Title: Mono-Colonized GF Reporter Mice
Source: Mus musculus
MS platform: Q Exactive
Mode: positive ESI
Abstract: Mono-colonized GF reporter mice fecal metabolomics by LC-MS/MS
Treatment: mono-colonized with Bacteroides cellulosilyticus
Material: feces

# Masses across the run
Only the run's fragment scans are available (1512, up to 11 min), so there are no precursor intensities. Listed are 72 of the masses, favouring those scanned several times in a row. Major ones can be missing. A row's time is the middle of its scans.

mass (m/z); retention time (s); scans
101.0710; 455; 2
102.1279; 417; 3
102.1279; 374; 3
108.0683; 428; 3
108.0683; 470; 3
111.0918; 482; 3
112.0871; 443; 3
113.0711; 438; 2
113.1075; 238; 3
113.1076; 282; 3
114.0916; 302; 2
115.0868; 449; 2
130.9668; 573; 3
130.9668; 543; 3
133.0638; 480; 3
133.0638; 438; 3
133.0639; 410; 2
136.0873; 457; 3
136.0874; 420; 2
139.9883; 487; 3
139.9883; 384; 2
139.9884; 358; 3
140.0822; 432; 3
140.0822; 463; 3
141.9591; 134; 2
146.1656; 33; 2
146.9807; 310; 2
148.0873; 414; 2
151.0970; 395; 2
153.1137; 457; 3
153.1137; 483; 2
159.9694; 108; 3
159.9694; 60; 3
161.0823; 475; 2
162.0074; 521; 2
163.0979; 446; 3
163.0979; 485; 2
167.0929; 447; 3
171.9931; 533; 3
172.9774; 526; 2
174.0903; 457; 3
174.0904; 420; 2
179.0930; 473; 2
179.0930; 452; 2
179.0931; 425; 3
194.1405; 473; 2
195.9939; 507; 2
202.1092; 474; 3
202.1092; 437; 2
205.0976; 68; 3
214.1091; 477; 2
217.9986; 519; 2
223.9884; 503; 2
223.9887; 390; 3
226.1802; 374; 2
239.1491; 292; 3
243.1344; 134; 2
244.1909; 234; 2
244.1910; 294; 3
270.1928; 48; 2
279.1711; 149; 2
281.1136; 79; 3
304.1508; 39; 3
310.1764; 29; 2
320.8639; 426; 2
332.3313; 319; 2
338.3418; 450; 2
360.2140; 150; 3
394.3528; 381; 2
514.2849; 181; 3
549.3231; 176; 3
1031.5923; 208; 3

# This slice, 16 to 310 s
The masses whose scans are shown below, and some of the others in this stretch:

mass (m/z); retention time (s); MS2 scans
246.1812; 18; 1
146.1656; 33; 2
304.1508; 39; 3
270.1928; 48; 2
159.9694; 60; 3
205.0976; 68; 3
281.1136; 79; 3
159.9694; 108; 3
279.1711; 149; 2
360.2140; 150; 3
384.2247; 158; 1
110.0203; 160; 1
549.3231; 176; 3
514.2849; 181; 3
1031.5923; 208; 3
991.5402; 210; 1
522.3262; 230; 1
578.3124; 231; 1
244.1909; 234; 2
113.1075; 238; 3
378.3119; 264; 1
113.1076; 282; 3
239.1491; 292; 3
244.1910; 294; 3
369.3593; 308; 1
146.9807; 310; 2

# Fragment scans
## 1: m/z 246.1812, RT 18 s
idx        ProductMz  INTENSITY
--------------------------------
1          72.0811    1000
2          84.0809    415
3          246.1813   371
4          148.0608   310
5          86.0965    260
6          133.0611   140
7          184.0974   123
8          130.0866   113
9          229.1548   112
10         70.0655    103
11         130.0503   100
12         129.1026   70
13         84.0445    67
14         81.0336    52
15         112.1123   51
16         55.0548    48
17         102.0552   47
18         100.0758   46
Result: Likely formula C11H23N3O3 ([M+H]+, ion C11H24N3O3+). Estimated probability 0.96. Likely class: Carboxylic acids and derivatives.
Annotated peaks:
- 55.0548 C4H7+
- 70.0655 C4H8N+
- 72.0811 C4H10N+
- 81.0336 C5H5O+
- 84.0445 C4H6NO+
- 84.0809 C5H10N+
- 86.0965 C5H12N+
- 100.0758 C5H10NO+
- 102.0552 C4H8NO2+
- 112.1123 C7H14N+
- 129.1026 C6H13N2O+
- 130.0503 C5H8NO3+
- 130.0866 C6H12NO2+
- 133.0611 C4H9N2O3+
- 229.1548 C11H21N2O3+ (loss of NH3)
- 246.1813 precursor
Ranked candidates for C11H23N3O3 [M+H]+:
- N8-succinylspermidine, NCCCNCCCCNC(=O)CCC(=O)O, p=0.45
- none of these, p=0.55

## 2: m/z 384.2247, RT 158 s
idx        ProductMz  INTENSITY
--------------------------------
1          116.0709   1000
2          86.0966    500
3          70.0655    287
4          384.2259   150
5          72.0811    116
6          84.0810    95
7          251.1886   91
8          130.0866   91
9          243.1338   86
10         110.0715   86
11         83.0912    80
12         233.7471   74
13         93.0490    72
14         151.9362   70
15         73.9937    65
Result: Small ions: 130.0866 C6H12NO2+, 116.0709 C5H10NO2+, 110.0715 C5H8N3+, 86.0966 C5H12N+, 84.0810 C5H10N+, 72.0811 C4H10N+, 70.0655 C4H8N+. Possible markers: 86.0966 (leucine or isoleucine immonium), 70.0655 (proline immonium). Candidate ion formulas, none certain: C17H30N5O5+ 0.23. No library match.

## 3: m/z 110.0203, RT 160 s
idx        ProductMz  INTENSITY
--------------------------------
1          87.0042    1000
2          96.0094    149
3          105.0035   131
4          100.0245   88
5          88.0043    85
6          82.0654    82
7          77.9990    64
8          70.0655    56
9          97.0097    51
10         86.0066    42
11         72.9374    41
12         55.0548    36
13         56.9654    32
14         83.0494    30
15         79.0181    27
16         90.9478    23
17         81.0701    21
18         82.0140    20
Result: Likely inorganic or metal-containing ion. Estimated probability 0.91.

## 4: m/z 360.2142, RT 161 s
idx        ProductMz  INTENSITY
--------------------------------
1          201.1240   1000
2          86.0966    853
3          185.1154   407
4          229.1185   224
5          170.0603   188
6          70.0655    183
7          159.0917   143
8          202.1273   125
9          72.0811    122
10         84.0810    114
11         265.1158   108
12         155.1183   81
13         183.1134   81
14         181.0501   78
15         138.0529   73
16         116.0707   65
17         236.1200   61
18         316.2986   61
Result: [M+H]+ of C16H29N3O6; a weak lead is Leu-Asp-Ile, CCC(C)C(NC(=O)C(CC(=O)O)NC(=O)C(N)CC(C)C)C(=O)O or something close to it. Estimated probability 0.51.
Annotated peaks:
- 70.0655 C4H8N+
- 72.0811 C4H10N+
- 84.0810 C5H10N+
- 86.0966 C5H12N+
- 116.0707 C5H10NO2+
- 155.1183 C8H15N2O+
- 159.0917 C10H11N2+
- 170.0603 C11H8NO+
- 181.0501 C9H9O4+
- 183.1134 C9H15N2O2+
- 201.1240 C9H17N2O3+
- 229.1185 C10H17N2O4+

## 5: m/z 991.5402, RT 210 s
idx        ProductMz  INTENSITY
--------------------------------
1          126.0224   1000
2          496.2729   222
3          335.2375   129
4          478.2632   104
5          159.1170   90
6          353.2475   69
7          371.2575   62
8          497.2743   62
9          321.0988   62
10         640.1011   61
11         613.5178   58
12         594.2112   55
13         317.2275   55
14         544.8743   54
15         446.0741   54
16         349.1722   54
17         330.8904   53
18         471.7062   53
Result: Ion formula C52H83N2O12S2+; adduct and structure open. Estimated probability 0.93. Likely class: Steroids and steroid derivatives. This ion alone may not settle the call.
Annotated peaks:
- 126.0224 C2H8NO3S+
- 159.1170 C12H15+
- 349.1722 C25H21N2+
- 478.2632 C26H40NO5S+

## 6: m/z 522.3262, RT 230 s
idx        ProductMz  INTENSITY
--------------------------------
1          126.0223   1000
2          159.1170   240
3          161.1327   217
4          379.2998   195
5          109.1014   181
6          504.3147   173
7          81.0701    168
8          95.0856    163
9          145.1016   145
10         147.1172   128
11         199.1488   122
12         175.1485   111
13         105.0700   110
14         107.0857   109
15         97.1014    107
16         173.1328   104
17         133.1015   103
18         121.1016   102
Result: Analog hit: Taurocholic acid | CC(CCC(=O)NCCS(=O)(=O)O)C1CCC2C3C(O)CC4CC(O)CCC4(C)C3CC(O)C12C | [M+H-2H2O]+ | delta +42.0470 | +C3H6. Ion formula C29H48NO5S+. The link is tentative.
Annotated peaks:
- 81.0701 C6H9+
- 95.0856 C7H11+
- 97.1014 C7H13+
- 105.0700 C8H9+
- 107.0857 C8H11+
- 109.1014 C8H13+
- 121.1016 C9H13+
- 126.0223 C2H8NO3S+
- 133.1015 C10H13+
- 145.1016 C11H13+
- 147.1172 C11H15+
- 159.1170 C12H15+
- 161.1327 C12H17+
- 173.1328 C13H17+
- 175.1485 C13H19+
- 199.1488 C15H19+
- 379.2998 C27H39O+

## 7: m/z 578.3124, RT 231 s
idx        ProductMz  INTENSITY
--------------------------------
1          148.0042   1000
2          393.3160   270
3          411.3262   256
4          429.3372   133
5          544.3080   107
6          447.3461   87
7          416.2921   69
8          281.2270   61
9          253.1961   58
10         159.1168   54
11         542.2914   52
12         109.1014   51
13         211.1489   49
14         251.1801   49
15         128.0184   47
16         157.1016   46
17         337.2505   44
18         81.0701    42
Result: Likely formula C29H49NO7S ([M+Na]+, ion C29H49NNaO7S+). Estimated probability 0.95. Likely class: Steroids and steroid derivatives.
Annotated peaks:
- 81.0701 C6H9+
- 109.1014 C8H13+
- 128.0184 CH6NO6+
- 148.0042 C2H7NNaO3S+
- 157.1016 C12H13+
- 159.1168 C12H15+
- 337.2505 C22H34NaO+
- 429.3372 C28H45O3+

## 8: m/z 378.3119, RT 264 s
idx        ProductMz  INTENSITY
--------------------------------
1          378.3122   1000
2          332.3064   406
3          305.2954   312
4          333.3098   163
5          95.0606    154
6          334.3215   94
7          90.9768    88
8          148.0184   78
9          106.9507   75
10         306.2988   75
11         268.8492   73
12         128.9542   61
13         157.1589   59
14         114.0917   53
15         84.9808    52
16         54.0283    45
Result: Likely formula C22H39N3O2 ([M+H]+, ion C22H40N3O2+). Estimated probability 0.92. Likely class: Carboxylic acids and derivatives.
Annotated peaks:
- 95.0606 C5H7N2+
- 114.0917 C6H12NO+
- 157.1589 C10H21O+
- 305.2954 C20H37N2+ (loss of C2H3NO2)
- 332.3064 C21H38N3+ (loss of CH2O2)
- 334.3215 C21H40N3+ (loss of CO2)
- 378.3122 precursor
Ranked candidates for C22H39N3O2 [M+H]+:
- CCCCCCCCCCCCCCCC1NC(C(=O)O)Cc2[nH]cnc21 (in silico), p=0.19
- none of these, p=0.81

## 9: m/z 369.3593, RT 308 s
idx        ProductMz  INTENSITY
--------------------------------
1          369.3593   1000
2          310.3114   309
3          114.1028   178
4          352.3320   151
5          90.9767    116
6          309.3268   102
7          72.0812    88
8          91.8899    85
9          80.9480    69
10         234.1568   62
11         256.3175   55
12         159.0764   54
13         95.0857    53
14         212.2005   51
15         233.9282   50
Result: Likely formula C21H44N4O ([M+H]+, ion C21H45N4O+). Estimated probability 0.95.
Annotated peaks:
- 72.0812 C4H10N+
- 95.0857 C7H11+
- 114.1028 C5H12N3+
- 212.2005 C13H26NO+
- 309.3268 C20H41N2+ (loss of CH4N2O)
- 310.3114 C20H40NO+ (loss of CH5N3)
- 352.3320 C21H42N3O+ (loss of NH3)
- 369.3593 precursor

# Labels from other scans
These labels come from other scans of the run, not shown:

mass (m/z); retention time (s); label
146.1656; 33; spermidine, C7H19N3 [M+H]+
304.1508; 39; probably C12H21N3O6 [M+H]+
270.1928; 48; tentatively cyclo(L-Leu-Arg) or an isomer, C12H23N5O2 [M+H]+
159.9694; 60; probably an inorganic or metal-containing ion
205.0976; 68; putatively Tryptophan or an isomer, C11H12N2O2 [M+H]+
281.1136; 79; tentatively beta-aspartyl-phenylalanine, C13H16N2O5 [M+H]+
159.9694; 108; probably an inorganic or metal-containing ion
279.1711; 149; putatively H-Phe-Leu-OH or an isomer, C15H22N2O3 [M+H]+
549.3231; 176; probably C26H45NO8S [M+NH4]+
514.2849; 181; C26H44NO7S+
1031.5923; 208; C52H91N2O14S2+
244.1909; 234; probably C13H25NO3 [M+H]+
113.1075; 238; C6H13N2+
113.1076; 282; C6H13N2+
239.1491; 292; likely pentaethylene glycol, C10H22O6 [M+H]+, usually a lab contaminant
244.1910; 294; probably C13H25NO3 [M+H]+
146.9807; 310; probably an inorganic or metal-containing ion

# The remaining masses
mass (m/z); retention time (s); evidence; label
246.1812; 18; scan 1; probably C11H23N3O3 [M+H]+
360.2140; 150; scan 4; tentatively Leu-Asp-Ile or an isomer, C16H29N3O6 [M+H]+
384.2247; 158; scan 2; unknown
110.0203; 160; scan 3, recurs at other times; probably an inorganic or metal-containing ion (perhaps background, or a peak's tail)
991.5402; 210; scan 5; probably C52H83N2O12S2+
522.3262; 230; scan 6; C29H48NO5S+
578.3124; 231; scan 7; probably C29H49NO7S [M+Na]+
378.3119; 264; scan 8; probably C22H39N3O2 [M+H]+
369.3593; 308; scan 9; probably C21H44N4O [M+H]+